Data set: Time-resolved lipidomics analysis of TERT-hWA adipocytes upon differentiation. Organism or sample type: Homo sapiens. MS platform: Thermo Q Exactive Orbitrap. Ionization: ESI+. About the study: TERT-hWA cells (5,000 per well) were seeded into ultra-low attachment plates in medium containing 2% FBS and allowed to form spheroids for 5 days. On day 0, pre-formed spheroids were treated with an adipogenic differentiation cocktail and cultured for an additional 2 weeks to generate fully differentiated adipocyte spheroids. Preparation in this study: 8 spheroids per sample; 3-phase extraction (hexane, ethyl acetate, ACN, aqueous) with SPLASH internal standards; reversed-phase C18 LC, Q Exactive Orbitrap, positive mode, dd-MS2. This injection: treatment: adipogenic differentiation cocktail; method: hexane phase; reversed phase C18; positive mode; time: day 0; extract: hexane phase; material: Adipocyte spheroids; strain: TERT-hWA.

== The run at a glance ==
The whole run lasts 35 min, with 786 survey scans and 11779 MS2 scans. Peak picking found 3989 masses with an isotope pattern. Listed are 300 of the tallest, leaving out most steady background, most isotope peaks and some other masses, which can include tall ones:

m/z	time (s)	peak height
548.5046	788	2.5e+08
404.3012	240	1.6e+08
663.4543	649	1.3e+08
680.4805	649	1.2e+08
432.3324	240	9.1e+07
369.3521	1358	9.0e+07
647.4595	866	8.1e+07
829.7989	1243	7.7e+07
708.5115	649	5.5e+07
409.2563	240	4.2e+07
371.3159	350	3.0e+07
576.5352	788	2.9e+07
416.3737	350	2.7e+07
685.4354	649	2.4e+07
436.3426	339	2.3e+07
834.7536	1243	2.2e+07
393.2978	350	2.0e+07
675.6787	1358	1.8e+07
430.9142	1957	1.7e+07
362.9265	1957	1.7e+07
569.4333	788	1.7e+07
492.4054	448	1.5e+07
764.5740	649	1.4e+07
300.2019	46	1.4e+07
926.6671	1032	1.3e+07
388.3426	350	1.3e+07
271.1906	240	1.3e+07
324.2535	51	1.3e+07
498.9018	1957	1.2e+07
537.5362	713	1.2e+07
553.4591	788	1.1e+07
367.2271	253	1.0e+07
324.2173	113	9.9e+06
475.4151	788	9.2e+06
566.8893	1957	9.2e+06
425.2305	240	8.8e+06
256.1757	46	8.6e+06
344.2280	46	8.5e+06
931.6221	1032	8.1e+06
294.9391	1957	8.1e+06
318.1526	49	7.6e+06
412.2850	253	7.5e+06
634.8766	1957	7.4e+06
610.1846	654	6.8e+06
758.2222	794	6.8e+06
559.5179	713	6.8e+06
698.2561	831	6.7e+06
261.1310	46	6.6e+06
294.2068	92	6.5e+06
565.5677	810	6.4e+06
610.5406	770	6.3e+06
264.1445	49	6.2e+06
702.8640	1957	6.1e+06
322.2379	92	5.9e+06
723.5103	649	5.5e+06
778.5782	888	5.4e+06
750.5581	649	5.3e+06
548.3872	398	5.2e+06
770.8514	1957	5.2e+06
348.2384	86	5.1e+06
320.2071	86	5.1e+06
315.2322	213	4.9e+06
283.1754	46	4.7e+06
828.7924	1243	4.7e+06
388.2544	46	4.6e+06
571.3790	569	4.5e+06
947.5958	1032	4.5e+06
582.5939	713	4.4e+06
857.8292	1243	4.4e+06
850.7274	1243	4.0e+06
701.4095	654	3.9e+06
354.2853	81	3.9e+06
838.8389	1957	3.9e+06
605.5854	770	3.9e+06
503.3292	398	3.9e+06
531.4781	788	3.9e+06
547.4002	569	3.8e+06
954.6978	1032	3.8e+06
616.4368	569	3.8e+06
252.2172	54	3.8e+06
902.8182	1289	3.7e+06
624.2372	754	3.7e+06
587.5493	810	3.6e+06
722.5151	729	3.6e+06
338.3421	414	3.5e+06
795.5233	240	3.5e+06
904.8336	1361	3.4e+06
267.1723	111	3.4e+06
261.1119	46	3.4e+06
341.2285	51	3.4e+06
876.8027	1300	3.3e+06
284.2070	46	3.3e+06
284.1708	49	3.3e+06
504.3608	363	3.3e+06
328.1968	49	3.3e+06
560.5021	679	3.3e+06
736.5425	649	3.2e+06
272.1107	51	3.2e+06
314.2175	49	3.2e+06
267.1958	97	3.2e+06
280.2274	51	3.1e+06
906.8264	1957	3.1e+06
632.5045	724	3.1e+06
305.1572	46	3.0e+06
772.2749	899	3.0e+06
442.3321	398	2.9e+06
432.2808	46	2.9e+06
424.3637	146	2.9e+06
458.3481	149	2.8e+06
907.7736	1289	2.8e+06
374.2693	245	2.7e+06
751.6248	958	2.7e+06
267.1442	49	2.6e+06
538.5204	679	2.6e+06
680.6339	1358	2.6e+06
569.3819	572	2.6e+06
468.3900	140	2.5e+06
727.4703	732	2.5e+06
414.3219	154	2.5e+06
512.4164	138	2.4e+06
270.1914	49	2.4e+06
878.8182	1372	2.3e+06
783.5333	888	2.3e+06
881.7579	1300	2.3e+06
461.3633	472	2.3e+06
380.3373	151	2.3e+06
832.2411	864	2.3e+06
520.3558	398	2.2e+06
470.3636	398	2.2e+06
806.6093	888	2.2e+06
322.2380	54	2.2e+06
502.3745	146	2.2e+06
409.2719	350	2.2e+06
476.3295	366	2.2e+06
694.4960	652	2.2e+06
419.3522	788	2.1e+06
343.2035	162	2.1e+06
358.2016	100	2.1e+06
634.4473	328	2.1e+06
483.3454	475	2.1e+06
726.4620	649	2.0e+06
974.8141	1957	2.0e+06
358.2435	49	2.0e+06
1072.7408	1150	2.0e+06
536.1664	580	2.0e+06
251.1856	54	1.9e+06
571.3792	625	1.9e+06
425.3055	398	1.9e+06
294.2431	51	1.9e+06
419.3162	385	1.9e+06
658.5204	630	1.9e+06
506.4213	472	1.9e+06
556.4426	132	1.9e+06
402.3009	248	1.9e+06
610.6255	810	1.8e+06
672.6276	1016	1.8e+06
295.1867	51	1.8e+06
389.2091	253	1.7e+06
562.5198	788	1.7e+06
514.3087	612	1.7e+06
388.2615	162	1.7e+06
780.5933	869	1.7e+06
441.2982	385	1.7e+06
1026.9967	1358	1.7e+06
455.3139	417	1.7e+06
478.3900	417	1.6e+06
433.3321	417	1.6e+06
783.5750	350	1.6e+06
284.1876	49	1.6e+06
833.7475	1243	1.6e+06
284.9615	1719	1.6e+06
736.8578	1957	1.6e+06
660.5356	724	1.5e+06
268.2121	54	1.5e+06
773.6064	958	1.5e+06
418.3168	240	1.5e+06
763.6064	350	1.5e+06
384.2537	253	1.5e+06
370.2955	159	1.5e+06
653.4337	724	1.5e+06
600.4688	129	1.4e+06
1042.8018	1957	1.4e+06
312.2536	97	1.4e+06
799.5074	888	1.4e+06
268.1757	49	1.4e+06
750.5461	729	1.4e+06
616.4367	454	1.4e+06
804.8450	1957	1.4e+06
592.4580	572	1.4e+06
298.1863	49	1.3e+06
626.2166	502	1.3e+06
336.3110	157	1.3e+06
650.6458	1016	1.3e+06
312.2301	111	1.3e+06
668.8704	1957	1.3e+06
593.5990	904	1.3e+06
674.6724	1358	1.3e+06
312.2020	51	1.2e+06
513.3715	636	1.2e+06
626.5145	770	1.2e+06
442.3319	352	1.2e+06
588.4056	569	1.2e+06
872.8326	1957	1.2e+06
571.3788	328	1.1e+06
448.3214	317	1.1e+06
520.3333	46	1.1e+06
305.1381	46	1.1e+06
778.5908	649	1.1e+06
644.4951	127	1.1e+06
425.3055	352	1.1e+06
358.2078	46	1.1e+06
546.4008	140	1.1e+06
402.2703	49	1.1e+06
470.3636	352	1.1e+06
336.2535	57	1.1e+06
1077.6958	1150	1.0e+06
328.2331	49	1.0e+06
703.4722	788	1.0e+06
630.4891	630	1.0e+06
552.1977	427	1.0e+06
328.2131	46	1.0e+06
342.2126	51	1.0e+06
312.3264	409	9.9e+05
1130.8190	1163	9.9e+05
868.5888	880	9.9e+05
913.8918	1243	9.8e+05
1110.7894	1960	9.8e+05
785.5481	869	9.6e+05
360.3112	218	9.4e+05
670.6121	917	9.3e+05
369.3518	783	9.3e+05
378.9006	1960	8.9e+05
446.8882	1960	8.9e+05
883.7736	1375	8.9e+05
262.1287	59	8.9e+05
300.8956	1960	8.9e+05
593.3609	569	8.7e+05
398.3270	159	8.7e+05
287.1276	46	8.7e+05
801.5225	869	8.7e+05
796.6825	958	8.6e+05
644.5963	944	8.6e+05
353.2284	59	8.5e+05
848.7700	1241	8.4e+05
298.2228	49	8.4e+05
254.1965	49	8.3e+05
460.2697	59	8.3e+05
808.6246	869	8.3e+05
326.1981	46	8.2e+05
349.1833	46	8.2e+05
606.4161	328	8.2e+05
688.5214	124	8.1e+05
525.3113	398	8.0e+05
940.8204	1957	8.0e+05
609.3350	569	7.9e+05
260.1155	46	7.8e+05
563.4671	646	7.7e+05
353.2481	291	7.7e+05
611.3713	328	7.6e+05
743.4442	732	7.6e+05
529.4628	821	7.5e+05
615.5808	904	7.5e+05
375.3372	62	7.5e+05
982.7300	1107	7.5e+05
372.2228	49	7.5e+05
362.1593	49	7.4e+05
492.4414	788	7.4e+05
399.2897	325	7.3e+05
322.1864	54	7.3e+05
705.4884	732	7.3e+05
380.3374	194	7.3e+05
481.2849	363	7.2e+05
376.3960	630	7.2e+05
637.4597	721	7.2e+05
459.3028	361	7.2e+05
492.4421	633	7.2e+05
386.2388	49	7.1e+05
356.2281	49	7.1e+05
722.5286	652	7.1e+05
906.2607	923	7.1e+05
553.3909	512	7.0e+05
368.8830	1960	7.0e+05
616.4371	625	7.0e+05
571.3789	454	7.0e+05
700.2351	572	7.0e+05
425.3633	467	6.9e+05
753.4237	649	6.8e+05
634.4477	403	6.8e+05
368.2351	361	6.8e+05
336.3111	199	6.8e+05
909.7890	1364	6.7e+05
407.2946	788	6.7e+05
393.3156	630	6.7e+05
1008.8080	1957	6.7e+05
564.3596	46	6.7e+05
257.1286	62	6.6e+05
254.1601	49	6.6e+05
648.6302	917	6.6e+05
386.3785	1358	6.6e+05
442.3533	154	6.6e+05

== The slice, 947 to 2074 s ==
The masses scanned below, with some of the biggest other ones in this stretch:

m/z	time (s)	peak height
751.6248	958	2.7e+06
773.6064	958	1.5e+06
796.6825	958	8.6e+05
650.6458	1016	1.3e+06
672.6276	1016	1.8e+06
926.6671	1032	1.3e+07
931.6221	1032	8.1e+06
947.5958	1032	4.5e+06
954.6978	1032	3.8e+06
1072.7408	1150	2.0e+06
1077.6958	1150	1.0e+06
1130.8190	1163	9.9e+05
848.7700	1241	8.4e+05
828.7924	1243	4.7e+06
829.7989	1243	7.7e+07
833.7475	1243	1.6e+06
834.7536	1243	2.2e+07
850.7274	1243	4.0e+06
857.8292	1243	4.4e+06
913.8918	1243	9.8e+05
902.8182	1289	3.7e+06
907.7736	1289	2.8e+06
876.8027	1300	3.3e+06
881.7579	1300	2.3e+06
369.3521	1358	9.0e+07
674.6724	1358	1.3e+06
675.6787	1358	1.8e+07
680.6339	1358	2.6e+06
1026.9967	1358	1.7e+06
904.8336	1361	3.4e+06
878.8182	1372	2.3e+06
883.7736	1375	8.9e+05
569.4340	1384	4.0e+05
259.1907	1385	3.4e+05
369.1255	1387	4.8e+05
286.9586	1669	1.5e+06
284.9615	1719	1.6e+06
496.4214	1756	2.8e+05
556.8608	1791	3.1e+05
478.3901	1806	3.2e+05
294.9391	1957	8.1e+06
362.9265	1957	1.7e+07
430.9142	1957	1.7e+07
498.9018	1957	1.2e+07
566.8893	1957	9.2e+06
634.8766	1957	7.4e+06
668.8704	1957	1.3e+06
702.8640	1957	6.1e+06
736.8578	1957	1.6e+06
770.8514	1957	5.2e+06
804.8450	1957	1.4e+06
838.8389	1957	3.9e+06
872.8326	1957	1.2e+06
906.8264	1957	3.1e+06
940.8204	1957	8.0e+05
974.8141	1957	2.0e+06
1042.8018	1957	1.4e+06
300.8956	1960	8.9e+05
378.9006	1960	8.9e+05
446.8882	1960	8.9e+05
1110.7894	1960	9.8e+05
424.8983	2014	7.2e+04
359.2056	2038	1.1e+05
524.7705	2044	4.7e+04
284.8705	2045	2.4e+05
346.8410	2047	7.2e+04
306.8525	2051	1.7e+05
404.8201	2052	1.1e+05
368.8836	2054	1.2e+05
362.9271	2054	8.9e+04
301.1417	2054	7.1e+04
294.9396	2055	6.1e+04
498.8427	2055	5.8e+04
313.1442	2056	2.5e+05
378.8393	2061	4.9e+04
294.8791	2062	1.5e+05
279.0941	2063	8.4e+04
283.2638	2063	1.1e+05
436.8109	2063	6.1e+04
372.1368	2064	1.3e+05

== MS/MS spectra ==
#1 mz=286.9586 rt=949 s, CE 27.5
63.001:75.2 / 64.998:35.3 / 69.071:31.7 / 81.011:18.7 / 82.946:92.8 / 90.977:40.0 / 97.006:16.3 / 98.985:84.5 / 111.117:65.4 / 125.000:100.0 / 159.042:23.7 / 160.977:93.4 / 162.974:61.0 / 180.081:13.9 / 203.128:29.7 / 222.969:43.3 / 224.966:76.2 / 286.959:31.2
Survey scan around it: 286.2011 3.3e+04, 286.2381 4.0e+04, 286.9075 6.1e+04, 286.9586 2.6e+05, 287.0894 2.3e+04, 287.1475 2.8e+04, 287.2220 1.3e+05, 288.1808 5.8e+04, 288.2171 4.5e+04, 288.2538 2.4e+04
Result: Ion formula C6H13Cl3O4P+; adduct and structure open. The selected precursor is its M+2 isotope peak. The spectrum may be mixed.

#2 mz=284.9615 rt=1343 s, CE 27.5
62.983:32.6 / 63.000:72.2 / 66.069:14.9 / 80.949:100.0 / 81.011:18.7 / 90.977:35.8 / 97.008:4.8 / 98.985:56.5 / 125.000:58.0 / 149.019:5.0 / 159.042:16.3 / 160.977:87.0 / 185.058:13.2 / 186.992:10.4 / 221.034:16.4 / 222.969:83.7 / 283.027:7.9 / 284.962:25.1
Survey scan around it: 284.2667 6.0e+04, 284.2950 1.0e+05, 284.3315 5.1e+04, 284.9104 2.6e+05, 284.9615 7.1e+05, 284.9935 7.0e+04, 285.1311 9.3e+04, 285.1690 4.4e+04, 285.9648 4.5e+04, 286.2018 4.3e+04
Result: Tris(2-chloroethyl) phosphate, O=P(OCCCl)(OCCCl)OCCCl; C6H12Cl3O4P, [M+H]+. No standard was run. Likely class: Organic phosphoric acids and derivatives.
Candidates for C6H12Cl3O4P [M+H]+, with the chance of each: Tris(2-chloroethyl) phosphate, O=P(OCCCl)(OCCCl)OCCCl 99% | other 1%

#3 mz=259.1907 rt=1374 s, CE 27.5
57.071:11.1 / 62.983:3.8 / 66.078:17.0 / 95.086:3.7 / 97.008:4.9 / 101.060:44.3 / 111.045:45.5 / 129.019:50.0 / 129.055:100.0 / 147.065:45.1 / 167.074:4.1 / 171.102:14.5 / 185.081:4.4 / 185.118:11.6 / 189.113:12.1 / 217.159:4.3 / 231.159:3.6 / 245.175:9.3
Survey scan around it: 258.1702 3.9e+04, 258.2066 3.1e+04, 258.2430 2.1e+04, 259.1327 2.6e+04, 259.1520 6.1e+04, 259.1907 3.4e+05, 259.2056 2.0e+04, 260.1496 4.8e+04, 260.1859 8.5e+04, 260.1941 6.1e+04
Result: Ion C14H27O4+, likely [M+H]+ of C14H26O4; structure open. Likely class: Fatty Acyls.
Annotated peaks: 57.071 C4H9+ | 101.060 C5H9O2+ | 111.045 C6H7O2+ | 129.055 C6H9O3+ | 147.065 C6H11O4+ | 171.102 C9H15O3+ (C5H12O lost) | 185.118 C10H17O3+ (C4H10O lost) | 189.113 C9H17O4+ (C5H10 lost) | 245.175 C13H25O4+ (CH2 lost)

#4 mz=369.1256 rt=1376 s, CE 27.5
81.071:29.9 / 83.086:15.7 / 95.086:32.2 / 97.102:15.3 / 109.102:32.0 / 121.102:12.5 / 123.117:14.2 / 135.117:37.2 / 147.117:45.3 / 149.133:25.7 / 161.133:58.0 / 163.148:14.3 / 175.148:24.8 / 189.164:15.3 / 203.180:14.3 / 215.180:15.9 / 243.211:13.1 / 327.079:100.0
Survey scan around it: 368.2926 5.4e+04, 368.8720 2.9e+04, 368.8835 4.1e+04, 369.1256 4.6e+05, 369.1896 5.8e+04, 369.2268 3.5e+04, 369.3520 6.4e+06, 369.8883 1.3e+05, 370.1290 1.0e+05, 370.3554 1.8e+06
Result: [M+H]+ of C21H21O4P; best candidate, uncertain: 2-Isopropylphenyl diphenyl phosphate, CC(C)c1ccccc1OP(=O)(Oc1ccccc1)Oc1ccccc1. This scan alone may not settle the call. The spectrum may be mixed.
Annotated peaks: 81.071 C6H9+ | 83.086 C6H11+ | 95.086 C7H11+ | 97.102 C7H13+ | 109.102 C8H13+ | 121.102 C9H13+ | 123.117 C9H15+ | 135.117 C10H15+ | 147.117 C11H15+ | 149.133 C11H17+ | 161.133 C12H17+ | 327.079 C18H16O4P+ (C3H6 lost)
Candidates for C21H21O4P [M+H]+, with the chance of each: 2-Isopropylphenyl diphenyl phosphate, CC(C)c1ccccc1OP(=O)(Oc1ccccc1)Oc1ccccc1 59% | diphenyl (4-propan-2-ylphenyl) phosphate, CC(C)c1ccc(OP(=O)(Oc2ccccc2)Oc2ccccc2)cc1 5% | other 36%

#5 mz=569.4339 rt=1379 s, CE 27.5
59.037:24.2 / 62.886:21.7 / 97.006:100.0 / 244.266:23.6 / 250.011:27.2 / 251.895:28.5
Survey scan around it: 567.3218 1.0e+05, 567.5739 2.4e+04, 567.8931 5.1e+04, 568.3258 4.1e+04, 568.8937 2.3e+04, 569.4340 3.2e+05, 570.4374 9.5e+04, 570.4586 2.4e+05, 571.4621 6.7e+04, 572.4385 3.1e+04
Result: Ion formula C35H62KO3+; adduct and structure open. Another ion of the same compound would help confirm this.

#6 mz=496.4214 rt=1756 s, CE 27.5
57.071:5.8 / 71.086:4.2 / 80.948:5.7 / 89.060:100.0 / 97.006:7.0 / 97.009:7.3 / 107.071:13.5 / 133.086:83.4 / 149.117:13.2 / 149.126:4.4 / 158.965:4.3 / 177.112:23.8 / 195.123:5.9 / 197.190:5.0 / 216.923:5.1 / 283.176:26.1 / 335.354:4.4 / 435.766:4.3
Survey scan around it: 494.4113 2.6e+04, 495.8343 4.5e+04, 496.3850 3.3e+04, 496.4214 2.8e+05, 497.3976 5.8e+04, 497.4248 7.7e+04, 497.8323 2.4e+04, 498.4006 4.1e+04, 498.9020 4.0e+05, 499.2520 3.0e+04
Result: Ion C26H58NO7+, likely [M+NH4]+ of C26H54O7; structure open.
Annotated peaks: 57.071 C4H9+ | 71.086 C5H11+ | 107.071 C4H11O3+ | 149.117 C7H17O3+ | 195.123 C8H19O5+ | 197.190 C13H25O+ | 283.176 C12H27O7+

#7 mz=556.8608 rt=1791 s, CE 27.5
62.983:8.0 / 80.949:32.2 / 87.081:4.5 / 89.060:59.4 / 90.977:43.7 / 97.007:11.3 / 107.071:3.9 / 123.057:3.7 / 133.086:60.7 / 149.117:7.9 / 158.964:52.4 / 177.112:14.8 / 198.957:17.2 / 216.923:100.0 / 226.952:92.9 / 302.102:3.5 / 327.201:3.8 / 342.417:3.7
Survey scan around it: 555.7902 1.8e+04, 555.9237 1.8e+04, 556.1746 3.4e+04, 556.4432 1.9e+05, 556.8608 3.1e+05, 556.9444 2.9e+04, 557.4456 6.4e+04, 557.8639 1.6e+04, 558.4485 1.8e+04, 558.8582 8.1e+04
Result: Likely inorganic or metal-containing ion.

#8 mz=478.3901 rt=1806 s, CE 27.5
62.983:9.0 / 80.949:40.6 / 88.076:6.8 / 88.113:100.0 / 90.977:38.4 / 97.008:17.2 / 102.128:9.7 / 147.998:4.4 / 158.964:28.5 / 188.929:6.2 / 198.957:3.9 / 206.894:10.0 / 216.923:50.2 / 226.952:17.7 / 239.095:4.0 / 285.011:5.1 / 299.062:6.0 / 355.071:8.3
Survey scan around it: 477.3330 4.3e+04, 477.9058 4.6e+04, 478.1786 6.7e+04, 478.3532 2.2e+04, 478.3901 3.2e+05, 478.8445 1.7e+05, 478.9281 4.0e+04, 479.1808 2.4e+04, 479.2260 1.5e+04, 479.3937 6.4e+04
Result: Low-mass fragments fit 102.128 C6H16N+, 88.113 C5H14N+, 88.076 C4H10NO+. The spectrum may be mixed.

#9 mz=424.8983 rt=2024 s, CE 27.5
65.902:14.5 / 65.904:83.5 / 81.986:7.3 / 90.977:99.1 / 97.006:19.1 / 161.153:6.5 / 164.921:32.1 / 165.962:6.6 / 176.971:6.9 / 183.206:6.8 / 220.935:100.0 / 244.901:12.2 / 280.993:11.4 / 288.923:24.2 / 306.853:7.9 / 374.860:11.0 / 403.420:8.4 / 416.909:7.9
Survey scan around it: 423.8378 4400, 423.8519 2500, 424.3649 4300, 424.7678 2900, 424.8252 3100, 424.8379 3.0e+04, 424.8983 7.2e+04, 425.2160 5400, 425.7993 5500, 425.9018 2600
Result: Likely inorganic or metal-containing ion.

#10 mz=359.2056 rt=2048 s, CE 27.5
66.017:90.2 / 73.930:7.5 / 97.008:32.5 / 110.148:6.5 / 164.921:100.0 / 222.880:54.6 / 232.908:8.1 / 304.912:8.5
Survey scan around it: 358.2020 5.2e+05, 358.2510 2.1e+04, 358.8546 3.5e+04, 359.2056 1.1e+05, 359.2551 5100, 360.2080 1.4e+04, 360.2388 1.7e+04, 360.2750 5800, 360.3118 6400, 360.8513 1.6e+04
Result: Ion formula C21H28NO4+; adduct and structure open. The selected precursor is its M+1 isotope peak.

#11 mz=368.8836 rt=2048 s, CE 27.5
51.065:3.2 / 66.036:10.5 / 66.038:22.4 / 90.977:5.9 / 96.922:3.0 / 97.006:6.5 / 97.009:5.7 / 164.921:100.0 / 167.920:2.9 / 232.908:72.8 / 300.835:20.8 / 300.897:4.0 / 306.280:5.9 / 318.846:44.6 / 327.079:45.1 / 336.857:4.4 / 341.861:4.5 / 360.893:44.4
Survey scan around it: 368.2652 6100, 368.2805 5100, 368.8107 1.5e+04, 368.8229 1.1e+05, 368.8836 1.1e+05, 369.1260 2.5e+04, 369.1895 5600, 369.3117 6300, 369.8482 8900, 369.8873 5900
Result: Likely inorganic or metal-containing ion. The spectrum may be mixed.

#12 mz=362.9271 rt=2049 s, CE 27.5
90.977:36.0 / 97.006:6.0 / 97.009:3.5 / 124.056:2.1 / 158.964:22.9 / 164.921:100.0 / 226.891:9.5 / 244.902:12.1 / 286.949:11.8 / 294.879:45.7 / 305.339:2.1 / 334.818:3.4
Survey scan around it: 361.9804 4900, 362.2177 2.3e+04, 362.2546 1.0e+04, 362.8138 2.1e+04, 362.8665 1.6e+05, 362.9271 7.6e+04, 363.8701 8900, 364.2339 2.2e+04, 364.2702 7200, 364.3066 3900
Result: Likely salt cluster ion. The spectrum may be mixed.

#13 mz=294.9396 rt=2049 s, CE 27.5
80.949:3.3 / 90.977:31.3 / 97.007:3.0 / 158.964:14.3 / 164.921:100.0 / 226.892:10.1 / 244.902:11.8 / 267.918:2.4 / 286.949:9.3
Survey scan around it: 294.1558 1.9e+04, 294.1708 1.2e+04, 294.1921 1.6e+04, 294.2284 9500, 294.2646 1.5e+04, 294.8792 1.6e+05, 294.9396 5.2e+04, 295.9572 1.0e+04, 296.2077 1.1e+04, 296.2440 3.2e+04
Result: Likely salt cluster ion. This scan alone may not settle the call. The spectrum may be mixed.

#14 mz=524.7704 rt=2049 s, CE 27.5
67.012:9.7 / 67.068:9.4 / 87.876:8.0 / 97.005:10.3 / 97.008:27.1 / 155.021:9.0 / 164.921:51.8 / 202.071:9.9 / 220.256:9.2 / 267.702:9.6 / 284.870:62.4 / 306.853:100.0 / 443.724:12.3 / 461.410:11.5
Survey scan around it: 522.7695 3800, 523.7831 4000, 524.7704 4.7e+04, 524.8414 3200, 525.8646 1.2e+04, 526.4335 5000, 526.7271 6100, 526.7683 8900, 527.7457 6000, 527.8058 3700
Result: Likely inorganic or metal-containing ion.

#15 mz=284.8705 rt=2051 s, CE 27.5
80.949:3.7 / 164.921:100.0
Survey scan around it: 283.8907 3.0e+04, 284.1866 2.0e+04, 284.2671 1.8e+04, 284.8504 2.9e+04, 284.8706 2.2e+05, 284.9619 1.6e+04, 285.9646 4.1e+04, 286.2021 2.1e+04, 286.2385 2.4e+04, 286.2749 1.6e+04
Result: Likely inorganic or metal-containing ion.

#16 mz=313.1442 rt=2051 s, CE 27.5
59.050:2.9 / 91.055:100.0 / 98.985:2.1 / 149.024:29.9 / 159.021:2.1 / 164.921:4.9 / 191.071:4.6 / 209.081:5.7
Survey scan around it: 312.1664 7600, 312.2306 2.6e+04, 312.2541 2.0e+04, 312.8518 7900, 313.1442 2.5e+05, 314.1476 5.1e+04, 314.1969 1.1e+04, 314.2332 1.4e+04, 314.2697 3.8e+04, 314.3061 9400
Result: Likely Benzyl butyl phthalate, CCCCOC(=O)c1ccccc1C(=O)OCc1ccccc1 or a close isomer (C19H20O4, [M+H]+). Likely class: Benzene and substituted derivatives.
Annotated peaks: 91.055 C7H7+ | 149.024 C8H5O3+ | 191.071 C11H11O3+ | 209.081 C11H13O4+

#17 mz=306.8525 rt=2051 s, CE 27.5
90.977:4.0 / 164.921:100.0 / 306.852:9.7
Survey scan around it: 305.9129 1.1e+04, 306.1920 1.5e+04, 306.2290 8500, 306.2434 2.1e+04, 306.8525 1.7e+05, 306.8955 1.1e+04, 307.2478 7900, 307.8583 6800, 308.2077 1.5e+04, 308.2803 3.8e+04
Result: Likely inorganic or metal-containing ion.

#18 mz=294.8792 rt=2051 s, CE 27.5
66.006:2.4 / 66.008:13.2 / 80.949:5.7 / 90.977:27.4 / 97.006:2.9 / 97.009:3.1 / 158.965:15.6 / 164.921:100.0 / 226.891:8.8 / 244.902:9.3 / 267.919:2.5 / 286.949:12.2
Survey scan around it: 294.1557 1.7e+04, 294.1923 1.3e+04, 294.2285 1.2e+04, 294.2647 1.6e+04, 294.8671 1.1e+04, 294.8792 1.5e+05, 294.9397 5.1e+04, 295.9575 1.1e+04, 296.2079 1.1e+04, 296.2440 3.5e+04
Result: Likely inorganic or metal-containing ion.

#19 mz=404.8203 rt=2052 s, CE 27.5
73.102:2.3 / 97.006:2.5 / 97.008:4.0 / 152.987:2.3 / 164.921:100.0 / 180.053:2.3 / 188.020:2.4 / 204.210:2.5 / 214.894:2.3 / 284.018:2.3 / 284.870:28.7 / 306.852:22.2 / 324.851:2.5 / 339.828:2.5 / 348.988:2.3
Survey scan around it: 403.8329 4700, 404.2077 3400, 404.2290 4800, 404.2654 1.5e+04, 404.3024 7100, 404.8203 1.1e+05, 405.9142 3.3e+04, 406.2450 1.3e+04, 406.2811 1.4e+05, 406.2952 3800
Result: Likely inorganic or metal-containing ion.

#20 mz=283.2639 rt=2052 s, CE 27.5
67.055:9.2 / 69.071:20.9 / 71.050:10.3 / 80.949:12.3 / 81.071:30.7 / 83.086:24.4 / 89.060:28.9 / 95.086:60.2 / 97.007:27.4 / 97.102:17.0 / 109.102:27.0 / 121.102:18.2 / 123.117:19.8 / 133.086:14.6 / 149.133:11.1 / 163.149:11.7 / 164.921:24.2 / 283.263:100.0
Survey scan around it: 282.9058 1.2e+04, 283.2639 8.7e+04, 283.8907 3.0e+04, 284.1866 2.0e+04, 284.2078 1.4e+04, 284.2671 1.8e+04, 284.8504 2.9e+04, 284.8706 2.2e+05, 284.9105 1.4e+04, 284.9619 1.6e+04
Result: Ion C18H35O2+, likely [M+H]+ of C18H34O2; structure open. This scan alone may not settle the call.
Annotated peaks: 67.055 C5H7+ | 69.071 C5H9+ | 71.050 C4H7O+ | 81.071 C6H9+ | 83.086 C6H11+ | 95.086 C7H11+ | 97.102 C7H13+ | 109.102 C8H13+ | 121.102 C9H13+ | 123.117 C9H15+ | 149.133 C11H17+ | 283.263 C18H35O2+ precursor

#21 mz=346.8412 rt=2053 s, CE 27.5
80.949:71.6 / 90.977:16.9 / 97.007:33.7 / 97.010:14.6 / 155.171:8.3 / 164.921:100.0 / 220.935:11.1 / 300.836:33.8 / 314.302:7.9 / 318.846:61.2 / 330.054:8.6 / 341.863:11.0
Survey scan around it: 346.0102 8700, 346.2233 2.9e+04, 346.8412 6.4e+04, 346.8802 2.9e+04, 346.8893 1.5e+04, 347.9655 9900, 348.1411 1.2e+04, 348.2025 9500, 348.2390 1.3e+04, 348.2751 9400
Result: Likely inorganic or metal-containing ion.

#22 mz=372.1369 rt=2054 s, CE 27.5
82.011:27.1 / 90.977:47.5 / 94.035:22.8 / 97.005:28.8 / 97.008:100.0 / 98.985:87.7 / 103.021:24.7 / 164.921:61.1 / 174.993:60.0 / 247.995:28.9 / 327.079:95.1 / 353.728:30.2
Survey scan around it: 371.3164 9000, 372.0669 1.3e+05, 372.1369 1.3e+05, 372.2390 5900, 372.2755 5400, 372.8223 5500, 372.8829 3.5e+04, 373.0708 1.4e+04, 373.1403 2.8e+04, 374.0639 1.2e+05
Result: Neutral losses: C2H7N to 327.079. Formula candidates: C20H23NO4P+ 0.14. The spectrum may be mixed.

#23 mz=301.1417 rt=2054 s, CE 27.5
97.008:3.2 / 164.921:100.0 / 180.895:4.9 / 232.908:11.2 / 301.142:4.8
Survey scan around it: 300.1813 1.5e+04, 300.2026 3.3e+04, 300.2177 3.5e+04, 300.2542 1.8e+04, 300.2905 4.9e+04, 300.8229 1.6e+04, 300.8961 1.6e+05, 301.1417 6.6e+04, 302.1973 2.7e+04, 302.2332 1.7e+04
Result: Ion formula C16H22NaO4+; adduct and structure open. Another ion of the same compound would help confirm this. Some main peaks are unassigned, so the spectrum may be mixed. The spectrum may be mixed.

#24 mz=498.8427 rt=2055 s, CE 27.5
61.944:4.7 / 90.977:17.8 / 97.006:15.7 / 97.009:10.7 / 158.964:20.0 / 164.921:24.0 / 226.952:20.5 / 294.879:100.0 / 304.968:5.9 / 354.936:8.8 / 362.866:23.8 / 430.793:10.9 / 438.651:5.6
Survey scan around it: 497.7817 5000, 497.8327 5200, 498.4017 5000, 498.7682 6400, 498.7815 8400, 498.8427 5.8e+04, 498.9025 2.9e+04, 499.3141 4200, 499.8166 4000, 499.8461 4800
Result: Likely inorganic or metal-containing ion.

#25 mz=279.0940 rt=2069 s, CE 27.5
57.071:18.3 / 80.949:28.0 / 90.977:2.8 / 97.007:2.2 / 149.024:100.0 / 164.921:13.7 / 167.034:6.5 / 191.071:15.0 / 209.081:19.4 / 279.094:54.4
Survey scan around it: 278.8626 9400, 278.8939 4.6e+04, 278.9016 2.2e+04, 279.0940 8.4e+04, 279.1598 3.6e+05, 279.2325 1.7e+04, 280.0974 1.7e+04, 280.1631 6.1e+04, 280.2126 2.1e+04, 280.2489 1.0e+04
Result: Ion formula probably C18H16OP+. Some main peaks are unassigned, so the spectrum may be mixed. The spectrum may be mixed.

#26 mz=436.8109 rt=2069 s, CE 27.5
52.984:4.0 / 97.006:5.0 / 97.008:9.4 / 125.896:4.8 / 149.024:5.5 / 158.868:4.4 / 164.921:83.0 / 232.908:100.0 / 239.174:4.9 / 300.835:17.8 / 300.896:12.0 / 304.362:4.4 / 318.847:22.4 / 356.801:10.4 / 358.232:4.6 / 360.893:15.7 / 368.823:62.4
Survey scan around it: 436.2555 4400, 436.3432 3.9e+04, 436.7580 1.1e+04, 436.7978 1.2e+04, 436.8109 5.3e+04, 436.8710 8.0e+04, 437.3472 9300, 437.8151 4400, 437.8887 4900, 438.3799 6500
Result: Likely inorganic or metal-containing ion. The spectrum may be mixed.

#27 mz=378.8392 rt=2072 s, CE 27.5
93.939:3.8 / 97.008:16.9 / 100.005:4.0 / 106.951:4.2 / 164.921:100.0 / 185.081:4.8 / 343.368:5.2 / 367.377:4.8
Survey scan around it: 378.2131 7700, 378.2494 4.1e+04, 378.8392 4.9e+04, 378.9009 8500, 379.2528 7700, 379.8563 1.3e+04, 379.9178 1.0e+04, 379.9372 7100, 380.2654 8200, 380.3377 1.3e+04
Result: Likely inorganic or metal-containing ion. This scan alone may not settle the call.

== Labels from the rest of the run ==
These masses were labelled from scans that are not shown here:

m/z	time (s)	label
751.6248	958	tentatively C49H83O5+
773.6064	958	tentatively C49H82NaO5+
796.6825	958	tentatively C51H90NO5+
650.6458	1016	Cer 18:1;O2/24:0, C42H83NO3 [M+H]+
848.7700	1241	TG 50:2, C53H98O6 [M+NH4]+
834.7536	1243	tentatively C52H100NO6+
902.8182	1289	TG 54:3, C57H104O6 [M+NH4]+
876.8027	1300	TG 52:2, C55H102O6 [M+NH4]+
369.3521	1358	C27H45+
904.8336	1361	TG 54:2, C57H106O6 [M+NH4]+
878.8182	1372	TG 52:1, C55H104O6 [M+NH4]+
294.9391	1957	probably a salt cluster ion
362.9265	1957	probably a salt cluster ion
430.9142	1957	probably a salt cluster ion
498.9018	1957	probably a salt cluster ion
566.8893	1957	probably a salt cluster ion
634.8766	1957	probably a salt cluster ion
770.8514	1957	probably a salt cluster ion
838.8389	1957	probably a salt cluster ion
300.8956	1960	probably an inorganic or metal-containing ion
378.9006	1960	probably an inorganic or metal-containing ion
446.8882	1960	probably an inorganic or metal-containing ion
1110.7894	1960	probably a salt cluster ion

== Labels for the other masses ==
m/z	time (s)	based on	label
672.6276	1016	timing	probably [M+Na]+ of the molecule that gives 650.6458 (Cer 18:1;O2/24:0)
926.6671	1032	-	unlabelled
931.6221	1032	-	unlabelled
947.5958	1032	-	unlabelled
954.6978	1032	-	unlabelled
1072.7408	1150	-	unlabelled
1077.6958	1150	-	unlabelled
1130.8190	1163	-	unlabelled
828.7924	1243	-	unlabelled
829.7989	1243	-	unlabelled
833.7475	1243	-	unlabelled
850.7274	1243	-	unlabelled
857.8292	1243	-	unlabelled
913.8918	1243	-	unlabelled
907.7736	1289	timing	probably [M+Na]+ of the molecule that gives 902.8182 (TG 54:3)
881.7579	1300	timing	probably [M+Na]+ of the molecule that gives 876.8027 (TG 52:2)
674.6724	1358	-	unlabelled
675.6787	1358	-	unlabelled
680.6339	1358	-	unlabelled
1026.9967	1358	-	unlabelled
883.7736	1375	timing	probably [M+Na]+ of the molecule that gives 878.8182 (TG 52:1)
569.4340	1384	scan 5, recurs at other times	probably C35H62KO3+ (perhaps background, or a peak's tail)
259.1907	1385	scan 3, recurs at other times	probably C14H26O4 [M+H]+ (perhaps background, or a peak's tail)
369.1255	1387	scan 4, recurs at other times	tentatively 2-Isopropylphenyl diphenyl phosphate, C21H21O4P [M+H]+ (the spectrum may be mixed), usually a lab contaminant (perhaps background, or a peak's tail)
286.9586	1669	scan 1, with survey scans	probably an isotope peak of 284.9615
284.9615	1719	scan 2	Tris(2-chloroethyl) phosphate, C6H12Cl3O4P [M+H]+, usually a lab contaminant
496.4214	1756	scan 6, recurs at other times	probably C26H54O7 [M+NH4]+ (perhaps background, or a peak's tail)
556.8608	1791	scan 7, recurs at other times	probably an inorganic or metal-containing ion (perhaps background, or a peak's tail)
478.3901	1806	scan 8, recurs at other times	unlabelled (perhaps background, or a peak's tail)
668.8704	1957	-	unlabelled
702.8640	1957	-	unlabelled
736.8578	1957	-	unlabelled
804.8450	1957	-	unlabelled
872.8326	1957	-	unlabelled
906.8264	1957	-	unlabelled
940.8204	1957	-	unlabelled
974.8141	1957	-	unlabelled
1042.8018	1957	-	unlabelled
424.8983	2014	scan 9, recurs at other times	probably an inorganic or metal-containing ion (perhaps background, or a peak's tail)
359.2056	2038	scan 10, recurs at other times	perhaps an isotope peak of C21H28NO4+ (perhaps background, or a peak's tail)
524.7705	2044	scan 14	probably an inorganic or metal-containing ion
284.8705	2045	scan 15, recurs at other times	probably an inorganic or metal-containing ion (perhaps background, or a peak's tail)
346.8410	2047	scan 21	probably an inorganic or metal-containing ion
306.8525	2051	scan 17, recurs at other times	probably an inorganic or metal-containing ion (perhaps background, or a peak's tail)
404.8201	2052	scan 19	probably an inorganic or metal-containing ion
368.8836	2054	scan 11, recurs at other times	probably an inorganic or metal-containing ion (perhaps background, or a peak's tail)
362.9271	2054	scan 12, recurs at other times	probably a salt cluster ion (perhaps background, or a peak's tail)
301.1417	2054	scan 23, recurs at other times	probably C16H22NaO4+ (the spectrum may be mixed) (perhaps background, or a peak's tail)
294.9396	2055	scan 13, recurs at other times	probably a salt cluster ion (perhaps background, or a peak's tail)
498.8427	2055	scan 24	probably an inorganic or metal-containing ion
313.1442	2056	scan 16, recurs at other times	likely Benzyl butyl phthalate or an isomer, C19H20O4 [M+H]+, usually a lab contaminant (perhaps background, or a peak's tail)
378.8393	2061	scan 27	probably an inorganic or metal-containing ion
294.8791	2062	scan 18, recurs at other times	probably an inorganic or metal-containing ion (perhaps background, or a peak's tail)
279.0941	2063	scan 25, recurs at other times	tentatively C18H16OP+ (the spectrum may be mixed) (perhaps background, or a peak's tail)
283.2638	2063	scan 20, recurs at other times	probably C18H34O2 [M+H]+ (perhaps background, or a peak's tail)
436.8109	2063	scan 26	probably an inorganic or metal-containing ion
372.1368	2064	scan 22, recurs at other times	unlabelled (perhaps background, or a peak's tail)

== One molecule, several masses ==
- At 1016 s, 2 masses probably come from one molecule, Cer 18:1;O2/24:0 (C42H83NO3): 650.6458 [M+H]+ and 672.6276 [M+Na]+.
- At 1289 s, 2 masses probably come from one molecule, TG 54:3 (C57H104O6): 902.8182 [M+NH4]+ and 907.7736 [M+Na]+.
- At 1300 s, 2 masses probably come from one molecule, TG 52:2 (C55H102O6): 876.8027 [M+NH4]+ and 881.7579 [M+Na]+.
- At 1372 s, 2 masses probably come from one molecule, TG 52:1 (C55H104O6): 878.8182 [M+NH4]+ and 883.7736 [M+Na]+.